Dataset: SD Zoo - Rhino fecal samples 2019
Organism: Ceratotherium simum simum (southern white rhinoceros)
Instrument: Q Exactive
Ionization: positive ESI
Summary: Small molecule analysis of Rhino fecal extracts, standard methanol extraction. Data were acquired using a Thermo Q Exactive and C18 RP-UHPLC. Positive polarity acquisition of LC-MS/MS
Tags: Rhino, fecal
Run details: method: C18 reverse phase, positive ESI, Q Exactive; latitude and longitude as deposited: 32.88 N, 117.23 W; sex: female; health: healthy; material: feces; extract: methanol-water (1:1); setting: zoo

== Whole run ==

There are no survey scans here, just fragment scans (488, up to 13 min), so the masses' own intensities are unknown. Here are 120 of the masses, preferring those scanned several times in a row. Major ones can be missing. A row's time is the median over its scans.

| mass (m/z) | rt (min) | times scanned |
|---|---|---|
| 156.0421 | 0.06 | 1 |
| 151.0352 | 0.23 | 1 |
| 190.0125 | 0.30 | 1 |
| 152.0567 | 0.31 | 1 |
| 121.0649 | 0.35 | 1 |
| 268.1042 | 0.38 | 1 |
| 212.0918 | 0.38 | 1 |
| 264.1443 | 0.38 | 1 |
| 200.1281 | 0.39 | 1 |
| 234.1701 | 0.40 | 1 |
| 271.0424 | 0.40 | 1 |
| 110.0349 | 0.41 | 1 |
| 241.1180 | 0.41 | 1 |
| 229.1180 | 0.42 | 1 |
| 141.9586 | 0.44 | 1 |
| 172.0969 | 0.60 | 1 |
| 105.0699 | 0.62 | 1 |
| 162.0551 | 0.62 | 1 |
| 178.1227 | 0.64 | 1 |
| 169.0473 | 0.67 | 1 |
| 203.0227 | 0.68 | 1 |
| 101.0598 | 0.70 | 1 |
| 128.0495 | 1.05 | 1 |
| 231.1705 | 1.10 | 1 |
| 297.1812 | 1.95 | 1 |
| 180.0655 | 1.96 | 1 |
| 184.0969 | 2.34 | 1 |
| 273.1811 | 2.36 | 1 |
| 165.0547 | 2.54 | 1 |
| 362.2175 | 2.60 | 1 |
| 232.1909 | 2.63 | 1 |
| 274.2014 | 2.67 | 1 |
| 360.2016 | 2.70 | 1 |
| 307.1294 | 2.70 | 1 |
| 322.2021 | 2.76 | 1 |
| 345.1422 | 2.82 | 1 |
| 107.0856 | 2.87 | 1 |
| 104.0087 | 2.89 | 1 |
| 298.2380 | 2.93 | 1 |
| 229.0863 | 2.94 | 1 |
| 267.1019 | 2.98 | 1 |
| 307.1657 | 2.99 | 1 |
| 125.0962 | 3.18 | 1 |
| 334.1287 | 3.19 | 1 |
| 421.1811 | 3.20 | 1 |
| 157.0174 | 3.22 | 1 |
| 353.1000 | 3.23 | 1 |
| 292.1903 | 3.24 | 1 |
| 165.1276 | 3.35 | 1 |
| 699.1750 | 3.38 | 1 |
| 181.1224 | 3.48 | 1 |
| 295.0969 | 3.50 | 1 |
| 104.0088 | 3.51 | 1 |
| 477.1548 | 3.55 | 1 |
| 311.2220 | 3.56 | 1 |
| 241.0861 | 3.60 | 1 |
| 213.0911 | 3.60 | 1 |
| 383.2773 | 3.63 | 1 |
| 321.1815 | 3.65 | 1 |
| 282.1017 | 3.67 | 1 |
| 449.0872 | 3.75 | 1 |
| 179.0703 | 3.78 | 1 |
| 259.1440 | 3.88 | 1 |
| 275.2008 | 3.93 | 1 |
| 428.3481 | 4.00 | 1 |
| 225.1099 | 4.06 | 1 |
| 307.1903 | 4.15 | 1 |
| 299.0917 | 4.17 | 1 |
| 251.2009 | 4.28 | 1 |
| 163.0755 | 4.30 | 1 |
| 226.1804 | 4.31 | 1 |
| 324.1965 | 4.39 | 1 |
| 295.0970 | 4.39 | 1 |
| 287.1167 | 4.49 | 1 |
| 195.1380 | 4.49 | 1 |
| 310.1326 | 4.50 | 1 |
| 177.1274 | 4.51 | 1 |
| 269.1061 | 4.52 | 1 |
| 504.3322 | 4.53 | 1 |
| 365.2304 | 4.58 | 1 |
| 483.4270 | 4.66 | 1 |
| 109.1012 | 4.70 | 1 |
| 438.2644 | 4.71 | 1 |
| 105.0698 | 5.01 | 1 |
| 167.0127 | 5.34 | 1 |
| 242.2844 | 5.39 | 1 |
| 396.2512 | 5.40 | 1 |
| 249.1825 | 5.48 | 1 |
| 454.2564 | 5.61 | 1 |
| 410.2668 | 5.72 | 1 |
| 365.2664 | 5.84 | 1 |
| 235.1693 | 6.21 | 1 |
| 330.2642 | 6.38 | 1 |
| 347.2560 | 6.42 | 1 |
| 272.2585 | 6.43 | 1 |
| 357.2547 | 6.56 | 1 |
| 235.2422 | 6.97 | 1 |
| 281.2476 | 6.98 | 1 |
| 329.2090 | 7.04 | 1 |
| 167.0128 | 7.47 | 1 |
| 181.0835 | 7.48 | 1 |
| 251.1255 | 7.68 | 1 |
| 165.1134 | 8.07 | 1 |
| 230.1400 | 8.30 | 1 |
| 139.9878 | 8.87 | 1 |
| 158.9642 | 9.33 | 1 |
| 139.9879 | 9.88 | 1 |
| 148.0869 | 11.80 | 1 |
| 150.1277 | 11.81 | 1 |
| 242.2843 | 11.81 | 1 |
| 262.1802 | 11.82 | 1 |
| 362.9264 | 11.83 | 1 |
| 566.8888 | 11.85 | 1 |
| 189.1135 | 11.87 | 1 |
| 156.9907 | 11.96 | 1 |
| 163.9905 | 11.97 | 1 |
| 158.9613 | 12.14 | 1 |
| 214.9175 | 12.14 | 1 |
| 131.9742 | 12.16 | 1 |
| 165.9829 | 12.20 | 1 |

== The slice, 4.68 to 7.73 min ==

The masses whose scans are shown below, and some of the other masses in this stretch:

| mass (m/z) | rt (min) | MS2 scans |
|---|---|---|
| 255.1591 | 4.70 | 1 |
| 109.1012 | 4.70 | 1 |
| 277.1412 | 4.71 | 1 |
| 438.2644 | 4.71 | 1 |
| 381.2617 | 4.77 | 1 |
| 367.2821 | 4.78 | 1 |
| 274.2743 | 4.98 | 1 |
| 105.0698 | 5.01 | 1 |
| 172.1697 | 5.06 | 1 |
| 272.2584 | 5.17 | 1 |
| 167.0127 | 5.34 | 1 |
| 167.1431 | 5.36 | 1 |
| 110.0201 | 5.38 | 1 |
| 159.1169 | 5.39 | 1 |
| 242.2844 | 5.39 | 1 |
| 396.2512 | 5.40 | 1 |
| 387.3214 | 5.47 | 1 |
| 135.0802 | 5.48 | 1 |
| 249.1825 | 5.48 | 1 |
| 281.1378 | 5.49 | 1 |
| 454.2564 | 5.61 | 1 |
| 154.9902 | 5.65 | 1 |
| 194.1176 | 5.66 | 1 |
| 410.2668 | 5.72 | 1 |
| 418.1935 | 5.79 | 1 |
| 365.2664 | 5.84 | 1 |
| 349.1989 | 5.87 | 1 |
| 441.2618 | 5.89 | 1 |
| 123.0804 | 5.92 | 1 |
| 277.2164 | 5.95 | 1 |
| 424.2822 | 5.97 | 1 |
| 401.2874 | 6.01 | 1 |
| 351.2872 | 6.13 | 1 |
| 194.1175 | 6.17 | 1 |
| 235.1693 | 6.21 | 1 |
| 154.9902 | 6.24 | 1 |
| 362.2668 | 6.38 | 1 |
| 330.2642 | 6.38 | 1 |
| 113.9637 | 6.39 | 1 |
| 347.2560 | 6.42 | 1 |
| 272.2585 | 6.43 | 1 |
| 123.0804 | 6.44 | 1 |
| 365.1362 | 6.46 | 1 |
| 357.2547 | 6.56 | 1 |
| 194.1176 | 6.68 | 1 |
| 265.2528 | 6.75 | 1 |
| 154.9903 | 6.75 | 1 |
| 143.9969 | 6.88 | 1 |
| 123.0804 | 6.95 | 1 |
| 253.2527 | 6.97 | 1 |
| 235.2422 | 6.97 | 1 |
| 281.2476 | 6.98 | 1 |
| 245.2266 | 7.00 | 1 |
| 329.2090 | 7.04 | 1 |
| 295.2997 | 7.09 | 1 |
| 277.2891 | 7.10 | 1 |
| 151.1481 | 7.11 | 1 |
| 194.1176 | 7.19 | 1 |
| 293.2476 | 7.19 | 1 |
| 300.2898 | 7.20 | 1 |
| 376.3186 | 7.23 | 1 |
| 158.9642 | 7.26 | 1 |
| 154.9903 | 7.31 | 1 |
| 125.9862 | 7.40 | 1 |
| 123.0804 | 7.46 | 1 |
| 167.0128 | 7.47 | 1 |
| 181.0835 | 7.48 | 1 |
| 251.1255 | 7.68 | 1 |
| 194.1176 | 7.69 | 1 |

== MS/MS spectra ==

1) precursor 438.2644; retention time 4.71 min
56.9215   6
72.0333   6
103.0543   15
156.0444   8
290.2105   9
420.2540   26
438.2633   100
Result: The ion is C27H36NO4+.
Peak formulas, by exact mass:
  103.0543 C8H7+
  156.0444 C10H6NO+
  420.2540 C27H34NO3+ loss of H2O
  438.2633 C27H36NO4+ precursor

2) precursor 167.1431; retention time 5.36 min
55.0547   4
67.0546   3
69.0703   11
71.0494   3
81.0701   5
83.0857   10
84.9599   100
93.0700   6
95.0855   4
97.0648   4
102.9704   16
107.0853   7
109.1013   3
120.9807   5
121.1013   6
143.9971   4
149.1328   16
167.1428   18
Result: The ion is C11H19O+. Much of the strong signal is not assigned to this ion.

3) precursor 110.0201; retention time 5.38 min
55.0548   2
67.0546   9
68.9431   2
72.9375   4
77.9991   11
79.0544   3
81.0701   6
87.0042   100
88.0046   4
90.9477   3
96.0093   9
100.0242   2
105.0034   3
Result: No confident match or formula.

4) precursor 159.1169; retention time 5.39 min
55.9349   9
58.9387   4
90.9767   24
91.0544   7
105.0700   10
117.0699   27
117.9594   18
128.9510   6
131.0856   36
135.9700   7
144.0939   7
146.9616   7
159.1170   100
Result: The ion is C12H15+. This scan alone may not settle the call.
Peak formulas, by exact mass:
  91.0544 C7H7+ loss of C5H8
  105.0700 C8H9+ loss of C4H6
  117.0699 C9H9+ loss of C3H6
  131.0856 C10H11+ loss of C2H4
  144.0939 C11H12+•
  159.1170 C12H15+ precursor

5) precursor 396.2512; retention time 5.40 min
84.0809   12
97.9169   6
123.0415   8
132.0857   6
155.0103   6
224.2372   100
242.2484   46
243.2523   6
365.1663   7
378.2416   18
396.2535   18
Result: Ion C18H39NO6P+, likely [M+H]+ of C18H38NO6P; structure open.
Peak formulas, by exact mass:
  84.0809 C5H10N+
  155.0103 C3H8O5P+
  224.2372 C15H30N+ loss of C3H9O6P
  242.2484 C15H32NO+ loss of C3H7O5P
  378.2416 C18H37NO5P+ loss of H2O
  396.2535 C18H39NO6P+ precursor

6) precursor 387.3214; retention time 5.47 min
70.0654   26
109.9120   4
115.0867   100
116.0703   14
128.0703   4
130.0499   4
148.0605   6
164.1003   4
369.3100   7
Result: [M+H]+ of C21H42N2O4; a weak lead is 3-hydroxyhexadecanoyl ornithine, CCCCCCCCCCCCCC(O)CC(=O)NC(CCCN)C(=O)O or something close to it. Class: Carboxylic acids and derivatives.
Peak formulas, by exact mass:
  70.0654 C4H8N+
  115.0867 C5H11N2O+
  116.0703 C5H10NO2+
  130.0499 C5H8NO3+
  148.0605 C5H10NO4+

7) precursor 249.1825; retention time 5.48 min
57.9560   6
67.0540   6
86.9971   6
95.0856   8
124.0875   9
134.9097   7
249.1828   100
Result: Ion C14H26NaO2+, likely [M+Na]+ of C14H26O2; structure open. Another ion of the same compound would help confirm this.
Peak formulas, by exact mass:
  67.0540 C5H7+ loss of C9H19NaO2
  95.0856 C7H11+ loss of C7H15NaO2
  249.1828 C14H26NaO2+ precursor

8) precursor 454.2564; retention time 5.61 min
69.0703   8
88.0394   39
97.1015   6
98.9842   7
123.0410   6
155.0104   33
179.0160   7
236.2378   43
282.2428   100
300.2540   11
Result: A weak lead: LPS O-14:1, C20H40NO8P, [M+H]+.
Peak formulas, by exact mass:
  69.0703 C5H9+
  88.0394 C3H6NO2+
  97.1015 C7H13+
  98.9842 H4O4P+
  155.0104 C3H8O5P+
  236.2378 C16H30N+
  282.2428 C17H32NO2+ loss of C3H9O6P
  300.2540 C17H34NO3+ loss of C3H7O5P

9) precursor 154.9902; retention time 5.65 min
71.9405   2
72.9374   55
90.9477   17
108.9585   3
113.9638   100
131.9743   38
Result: Reads as inorganic or metal-containing ion.

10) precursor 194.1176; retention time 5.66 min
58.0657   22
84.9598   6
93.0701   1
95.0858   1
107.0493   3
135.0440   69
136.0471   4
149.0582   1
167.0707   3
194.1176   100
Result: [M]+ of C11H16NO2; best candidate, uncertain: (4-carboxyphenyl)methyl-trimethylazanium, C[N+](C)(C)Cc1ccc(C(=O)O)cc1.
Peak formulas, by exact mass:
  58.0657 C3H8N+ loss of C8H8O2
  107.0493 C7H7O+ loss of C4H9NO
  135.0440 C8H7O2+ loss of C3H9N
  194.1176 C11H16NO2+ precursor
Possible structures for C11H16NO2 [M]+ (probability):
  (4-carboxyphenyl)methyl-trimethylazanium, C[N+](C)(C)Cc1ccc(C(=O)O)cc1, p=0.56
  (3-carboxyphenyl)methyl-trimethylazanium, C[N+](C)(C)Cc1cccc(C(=O)O)c1, p=0.06
  other, p=0.38

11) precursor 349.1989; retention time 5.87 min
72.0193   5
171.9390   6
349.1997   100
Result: Best ion formula, uncertain: C18H30NaO5+. Another ion of the same compound would help confirm this.

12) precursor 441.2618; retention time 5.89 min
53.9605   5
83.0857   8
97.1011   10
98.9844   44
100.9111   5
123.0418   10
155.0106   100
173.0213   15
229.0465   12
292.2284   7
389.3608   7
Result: A weak lead: LPG O-14:1, C20H41O8P, [M+H]+.
Peak formulas, by exact mass:
  83.0857 C6H11+
  97.1011 C7H13+
  98.9844 H4O4P+
  155.0106 C3H8O5P+
  173.0213 C3H10O6P+
  229.0465 C6H14O7P+

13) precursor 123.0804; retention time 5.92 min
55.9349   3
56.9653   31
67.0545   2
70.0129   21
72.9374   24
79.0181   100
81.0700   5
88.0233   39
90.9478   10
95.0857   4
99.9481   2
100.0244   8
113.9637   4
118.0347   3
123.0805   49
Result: Ion C8H11O+, likely [M+H]+ of C8H10O; structure open.

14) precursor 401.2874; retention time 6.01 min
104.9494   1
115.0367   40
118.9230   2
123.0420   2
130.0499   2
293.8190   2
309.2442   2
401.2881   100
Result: Ion C20H42NaO6+, likely [M+Na]+ of C20H42O6; structure open. This scan alone may not settle the call.
Peak formulas, by exact mass:
  115.0367 C3H8NaO3+
  401.2881 C20H42NaO6+ precursor

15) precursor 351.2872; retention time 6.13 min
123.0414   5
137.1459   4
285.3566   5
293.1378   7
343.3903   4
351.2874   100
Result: Best ion formula, uncertain: C20H40NaO3+.

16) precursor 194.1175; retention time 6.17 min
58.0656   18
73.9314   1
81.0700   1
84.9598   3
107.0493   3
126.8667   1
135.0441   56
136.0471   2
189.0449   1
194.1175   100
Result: [M]+ of C11H16NO2; best candidate, uncertain: (4-carboxyphenyl)methyl-trimethylazanium, C[N+](C)(C)Cc1ccc(C(=O)O)cc1.
Peak formulas, by exact mass:
  58.0656 C3H8N+ loss of C8H8O2
  107.0493 C7H7O+ loss of C4H9NO
  135.0441 C8H7O2+ loss of C3H9N
  194.1175 C11H16NO2+ precursor
Possible structures for C11H16NO2 [M]+ (probability):
  (4-carboxyphenyl)methyl-trimethylazanium, C[N+](C)(C)Cc1ccc(C(=O)O)cc1, p=0.57
  (3-carboxyphenyl)methyl-trimethylazanium, C[N+](C)(C)Cc1cccc(C(=O)O)c1, p=0.06
  other, p=0.37

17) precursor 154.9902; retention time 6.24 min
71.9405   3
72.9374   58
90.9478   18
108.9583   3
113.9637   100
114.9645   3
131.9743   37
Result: Reads as inorganic or metal-containing ion.

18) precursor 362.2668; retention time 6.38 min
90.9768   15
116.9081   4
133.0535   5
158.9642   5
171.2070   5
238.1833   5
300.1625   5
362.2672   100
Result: The ion is C20H37NNaO3+. Another ion of the same compound would help confirm this.

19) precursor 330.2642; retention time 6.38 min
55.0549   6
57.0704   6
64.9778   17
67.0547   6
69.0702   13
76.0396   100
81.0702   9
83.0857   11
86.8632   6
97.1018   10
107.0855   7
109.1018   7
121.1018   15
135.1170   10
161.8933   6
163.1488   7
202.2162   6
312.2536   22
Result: [M+H]+ of C18H35NO4; a weak lead is 3-hydroxyhexadecanoyl glycine, CCCCCCCCCCCCCC(O)CC(=O)NCC(=O)O or something close to it. Class: Carboxylic acids and derivatives.
Peak formulas, by exact mass:
  55.0549 C4H7+
  57.0704 C4H9+
  67.0547 C5H7+
  69.0702 C5H9+
  76.0396 C2H6NO2+
  81.0702 C6H9+
  83.0857 C6H11+
  97.1018 C7H13+
  107.0855 C8H11+
  109.1018 C8H13+
  121.1018 C9H13+
  135.1170 C10H15+
  163.1488 C12H19+
  202.2162 C12H28NO+ loss of C6H8O3
  312.2536 C18H34NO3+ loss of H2O

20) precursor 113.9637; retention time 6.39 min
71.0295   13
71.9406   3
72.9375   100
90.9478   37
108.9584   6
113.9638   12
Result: Reads as iron adduct ion (FeC2H4NO+).

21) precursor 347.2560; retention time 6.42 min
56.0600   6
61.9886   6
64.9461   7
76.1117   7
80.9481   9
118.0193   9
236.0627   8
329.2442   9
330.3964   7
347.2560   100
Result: Best ion formula, uncertain: C20H36NaO3+. This scan alone may not settle the call.

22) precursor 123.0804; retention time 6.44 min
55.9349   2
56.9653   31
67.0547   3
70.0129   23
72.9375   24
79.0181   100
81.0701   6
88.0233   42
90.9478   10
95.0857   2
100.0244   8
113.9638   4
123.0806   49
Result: Ion C8H11O+, likely [M+H]+ of C8H10O; structure open.

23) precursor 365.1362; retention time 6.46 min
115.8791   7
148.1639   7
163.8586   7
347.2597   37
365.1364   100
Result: Best ion formula, uncertain: C20H22NaO5+. This scan alone may not settle the call.

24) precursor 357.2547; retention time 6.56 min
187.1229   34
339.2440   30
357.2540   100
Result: The ion is C22H33N2O2+.
Peak formulas, by exact mass:
  187.1229 C12H15N2+ loss of C10H18O2
  339.2440 C22H31N2O+ loss of H2O
  357.2540 C22H33N2O2+ precursor

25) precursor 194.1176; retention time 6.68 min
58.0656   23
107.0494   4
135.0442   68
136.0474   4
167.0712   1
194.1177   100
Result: [M]+ of C11H16NO2; best candidate, uncertain: (4-carboxyphenyl)methyl-trimethylazanium, C[N+](C)(C)Cc1ccc(C(=O)O)cc1.
Peak formulas, by exact mass:
  58.0656 C3H8N+ loss of C8H8O2
  107.0494 C7H7O+ loss of C4H9NO
  135.0442 C8H7O2+ loss of C3H9N
  194.1177 C11H16NO2+ precursor
Possible structures for C11H16NO2 [M]+ (probability):
  (4-carboxyphenyl)methyl-trimethylazanium, C[N+](C)(C)Cc1ccc(C(=O)O)cc1, p=0.58
  (3-carboxyphenyl)methyl-trimethylazanium, C[N+](C)(C)Cc1cccc(C(=O)O)c1, p=0.06
  other, p=0.36

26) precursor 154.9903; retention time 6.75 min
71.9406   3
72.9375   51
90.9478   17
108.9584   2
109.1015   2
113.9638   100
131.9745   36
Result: Reads as inorganic or metal-containing ion.

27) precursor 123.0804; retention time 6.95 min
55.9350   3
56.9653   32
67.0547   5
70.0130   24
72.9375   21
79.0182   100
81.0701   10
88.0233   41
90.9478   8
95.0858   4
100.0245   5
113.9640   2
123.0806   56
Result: Ion C8H11O+, likely [M+H]+ of C8H10O; structure open.

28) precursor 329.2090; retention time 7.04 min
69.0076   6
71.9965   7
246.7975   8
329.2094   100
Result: The ion is C19H30NaO3+. Another ion of the same compound would help confirm this.

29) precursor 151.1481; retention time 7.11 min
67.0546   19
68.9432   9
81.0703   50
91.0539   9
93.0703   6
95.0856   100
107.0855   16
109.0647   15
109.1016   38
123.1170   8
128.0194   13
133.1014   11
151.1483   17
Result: The ion is C11H19+.
Peak formulas, by exact mass:
  67.0546 C5H7+ loss of C6H12
  81.0703 C6H9+ loss of C5H10
  93.0703 C7H9+ loss of C4H10
  95.0856 C7H11+ loss of C4H8
  107.0855 C8H11+ loss of C3H8
  109.1016 C8H13+ loss of C3H6
  123.1170 C9H15+ loss of C2H4
  151.1483 C11H19+ precursor

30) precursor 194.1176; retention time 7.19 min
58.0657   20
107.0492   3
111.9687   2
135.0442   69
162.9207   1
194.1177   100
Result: [M]+ of C11H16NO2; best candidate, uncertain: (4-carboxyphenyl)methyl-trimethylazanium, C[N+](C)(C)Cc1ccc(C(=O)O)cc1.
Peak formulas, by exact mass:
  58.0657 C3H8N+ loss of C8H8O2
  107.0492 C7H7O+ loss of C4H9NO
  135.0442 C8H7O2+ loss of C3H9N
  194.1177 C11H16NO2+ precursor
Possible structures for C11H16NO2 [M]+ (probability):
  (4-carboxyphenyl)methyl-trimethylazanium, C[N+](C)(C)Cc1ccc(C(=O)O)cc1, p=0.58
  (3-carboxyphenyl)methyl-trimethylazanium, C[N+](C)(C)Cc1cccc(C(=O)O)c1, p=0.06
  other, p=0.36

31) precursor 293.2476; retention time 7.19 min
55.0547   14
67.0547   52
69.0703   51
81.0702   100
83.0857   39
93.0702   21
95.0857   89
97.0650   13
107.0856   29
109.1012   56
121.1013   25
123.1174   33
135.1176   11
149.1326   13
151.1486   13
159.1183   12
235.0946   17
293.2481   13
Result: A weak lead: FA 18:3 methyl ester, C19H32O2, [M+H]+.
Peak formulas, by exact mass:
  55.0547 C4H7+
  67.0547 C5H7+
  69.0703 C5H9+
  81.0702 C6H9+
  83.0857 C6H11+
  93.0702 C7H9+
  95.0857 C7H11+ loss of C12H22O2
  97.0650 C6H9O+ loss of C13H24O
  107.0856 C8H11+ loss of C11H22O2
  109.1012 C8H13+ loss of C11H20O2
  121.1013 C9H13+ loss of C10H20O2
  123.1174 C9H15+ loss of C10H18O2
  135.1176 C10H15+ loss of C9H18O2
  149.1326 C11H17+ loss of C8H16O2
  151.1486 C11H19+ loss of C8H14O2
  293.2481 C19H33O2+ precursor

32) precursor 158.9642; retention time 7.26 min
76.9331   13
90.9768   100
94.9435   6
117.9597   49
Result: Reads as salt cluster ion.

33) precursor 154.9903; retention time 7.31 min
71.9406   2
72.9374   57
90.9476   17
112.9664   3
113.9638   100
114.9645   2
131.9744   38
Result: Reads as inorganic or metal-containing ion.

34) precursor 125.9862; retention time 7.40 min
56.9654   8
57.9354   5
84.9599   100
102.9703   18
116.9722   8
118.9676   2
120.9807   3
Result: Reads as inorganic or metal-containing ion.

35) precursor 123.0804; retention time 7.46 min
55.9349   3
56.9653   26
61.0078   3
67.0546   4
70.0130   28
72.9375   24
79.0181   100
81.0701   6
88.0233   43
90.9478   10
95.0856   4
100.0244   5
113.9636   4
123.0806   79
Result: Ion C8H11O+, likely [M+H]+ of C8H10O; structure open.

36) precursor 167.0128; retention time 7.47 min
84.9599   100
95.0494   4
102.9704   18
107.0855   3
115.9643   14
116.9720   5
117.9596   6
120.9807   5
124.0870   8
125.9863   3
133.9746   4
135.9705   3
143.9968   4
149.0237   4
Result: Reads as inorganic or metal-containing ion.

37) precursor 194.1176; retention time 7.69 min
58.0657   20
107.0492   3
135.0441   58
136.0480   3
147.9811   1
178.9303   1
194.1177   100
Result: [M]+ of C11H16NO2; best candidate, uncertain: (4-carboxyphenyl)methyl-trimethylazanium, C[N+](C)(C)Cc1ccc(C(=O)O)cc1.
Peak formulas, by exact mass:
  58.0657 C3H8N+ loss of C8H8O2
  107.0492 C7H7O+ loss of C4H9NO
  135.0441 C8H7O2+ loss of C3H9N
  194.1177 C11H16NO2+ precursor
Possible structures for C11H16NO2 [M]+ (probability):
  (4-carboxyphenyl)methyl-trimethylazanium, C[N+](C)(C)Cc1ccc(C(=O)O)cc1, p=0.58
  (3-carboxyphenyl)methyl-trimethylazanium, C[N+](C)(C)Cc1cccc(C(=O)O)c1, p=0.06
  other, p=0.36

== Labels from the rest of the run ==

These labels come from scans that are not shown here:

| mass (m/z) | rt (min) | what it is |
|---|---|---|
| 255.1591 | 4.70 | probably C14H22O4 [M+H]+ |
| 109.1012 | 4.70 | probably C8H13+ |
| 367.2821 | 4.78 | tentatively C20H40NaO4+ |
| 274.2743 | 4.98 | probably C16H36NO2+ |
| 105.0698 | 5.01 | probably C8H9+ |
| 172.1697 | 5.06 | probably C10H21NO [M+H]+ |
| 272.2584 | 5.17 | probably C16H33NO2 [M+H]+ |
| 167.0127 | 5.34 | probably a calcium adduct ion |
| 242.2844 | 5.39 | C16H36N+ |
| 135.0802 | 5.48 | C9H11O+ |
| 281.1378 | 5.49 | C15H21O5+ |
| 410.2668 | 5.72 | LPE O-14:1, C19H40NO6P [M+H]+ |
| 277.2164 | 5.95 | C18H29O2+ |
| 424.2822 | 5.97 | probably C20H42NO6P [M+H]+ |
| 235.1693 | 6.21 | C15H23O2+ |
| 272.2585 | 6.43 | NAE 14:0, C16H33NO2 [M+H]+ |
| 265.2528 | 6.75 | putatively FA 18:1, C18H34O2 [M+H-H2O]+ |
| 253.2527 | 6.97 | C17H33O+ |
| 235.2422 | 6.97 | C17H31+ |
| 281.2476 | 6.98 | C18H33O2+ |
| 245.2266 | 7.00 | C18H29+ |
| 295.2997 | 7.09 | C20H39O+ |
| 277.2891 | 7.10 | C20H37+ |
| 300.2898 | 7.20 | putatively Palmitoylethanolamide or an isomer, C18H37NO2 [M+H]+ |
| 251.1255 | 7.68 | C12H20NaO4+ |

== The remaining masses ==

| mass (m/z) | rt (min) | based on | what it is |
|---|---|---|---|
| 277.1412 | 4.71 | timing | probably [M+Na]+ of the molecule that gives 255.1591 (C14H22O4) |
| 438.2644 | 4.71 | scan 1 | C27H36NO4+ |
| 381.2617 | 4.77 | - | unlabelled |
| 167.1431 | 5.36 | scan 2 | probably C11H19O+ (the spectrum may be mixed) |
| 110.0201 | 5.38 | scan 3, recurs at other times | unlabelled (perhaps background, or a peak's tail) |
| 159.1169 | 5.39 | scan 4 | probably C12H15+ |
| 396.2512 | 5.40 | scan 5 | probably C18H38NO6P [M+H]+ |
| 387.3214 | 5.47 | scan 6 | tentatively 3-hydroxyhexadecanoyl ornithine or an isomer, C21H42N2O4 [M+H]+ |
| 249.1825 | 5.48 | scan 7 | probably C14H26O2 [M+Na]+ |
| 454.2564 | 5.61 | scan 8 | tentatively LPS O-14:1, C20H40NO8P [M+H]+ |
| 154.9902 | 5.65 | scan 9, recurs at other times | probably an inorganic or metal-containing ion (perhaps background, or a peak's tail) |
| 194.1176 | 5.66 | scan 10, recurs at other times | tentatively (4-carboxyphenyl)methyl-trimethylazanium, C11H16NO2 [M]+, usually a lab contaminant (perhaps background, or a peak's tail) |
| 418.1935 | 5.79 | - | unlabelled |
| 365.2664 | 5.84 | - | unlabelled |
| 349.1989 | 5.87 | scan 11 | tentatively C18H30NaO5+ |
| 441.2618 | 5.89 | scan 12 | tentatively LPG O-14:1, C20H41O8P [M+H]+ |
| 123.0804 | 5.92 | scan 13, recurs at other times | probably C8H10O [M+H]+ (perhaps background, or a peak's tail) |
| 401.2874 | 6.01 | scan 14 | probably C20H42O6 [M+Na]+ |
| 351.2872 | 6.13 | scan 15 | tentatively C20H40NaO3+ |
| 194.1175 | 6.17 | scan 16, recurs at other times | tentatively (4-carboxyphenyl)methyl-trimethylazanium, C11H16NO2 [M]+, usually a lab contaminant (perhaps background, or a peak's tail) |
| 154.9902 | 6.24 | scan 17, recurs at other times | probably an inorganic or metal-containing ion (perhaps background, or a peak's tail) |
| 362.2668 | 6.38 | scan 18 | probably C20H37NNaO3+ |
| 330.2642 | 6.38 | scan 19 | tentatively 3-hydroxyhexadecanoyl glycine or an isomer, C18H35NO4 [M+H]+ |
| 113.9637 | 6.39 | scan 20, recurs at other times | probably an iron adduct ion (perhaps background, or a peak's tail) |
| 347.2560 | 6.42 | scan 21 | tentatively C20H36NaO3+ |
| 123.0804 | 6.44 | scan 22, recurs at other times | probably C8H10O [M+H]+ (perhaps background, or a peak's tail) |
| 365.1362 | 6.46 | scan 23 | tentatively C20H22NaO5+ |
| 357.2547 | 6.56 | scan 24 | C22H33N2O2+ |
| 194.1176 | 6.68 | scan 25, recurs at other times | tentatively (4-carboxyphenyl)methyl-trimethylazanium, C11H16NO2 [M]+, usually a lab contaminant (perhaps background, or a peak's tail) |
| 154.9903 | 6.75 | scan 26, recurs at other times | probably an inorganic or metal-containing ion (perhaps background, or a peak's tail) |
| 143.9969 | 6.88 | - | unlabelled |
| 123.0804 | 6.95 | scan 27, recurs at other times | probably C8H10O [M+H]+ (perhaps background, or a peak's tail) |
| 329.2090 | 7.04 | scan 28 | probably C19H30NaO3+ |
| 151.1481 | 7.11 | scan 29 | C11H19+ |
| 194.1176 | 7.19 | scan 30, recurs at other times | tentatively (4-carboxyphenyl)methyl-trimethylazanium, C11H16NO2 [M]+, usually a lab contaminant (perhaps background, or a peak's tail) |
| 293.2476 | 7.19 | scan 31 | tentatively FA 18:3 methyl ester, C19H32O2 [M+H]+ |
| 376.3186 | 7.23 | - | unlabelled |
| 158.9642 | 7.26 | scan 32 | probably a salt cluster ion |
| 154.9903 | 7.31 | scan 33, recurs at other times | probably an inorganic or metal-containing ion (perhaps background, or a peak's tail) |
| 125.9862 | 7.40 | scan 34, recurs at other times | probably an inorganic or metal-containing ion (perhaps background, or a peak's tail) |
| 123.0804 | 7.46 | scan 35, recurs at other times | probably C8H10O [M+H]+ (perhaps background, or a peak's tail) |
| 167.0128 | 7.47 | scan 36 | probably an inorganic or metal-containing ion |
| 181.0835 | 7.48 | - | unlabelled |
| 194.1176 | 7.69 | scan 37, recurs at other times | tentatively (4-carboxyphenyl)methyl-trimethylazanium, C11H16NO2 [M]+, usually a lab contaminant (perhaps background, or a peak's tail) |

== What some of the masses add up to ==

- At 4.70 min, 2 masses probably come from one molecule, C14H22O4: 255.1591 [M+H]+ and 277.1412 [M+Na]+.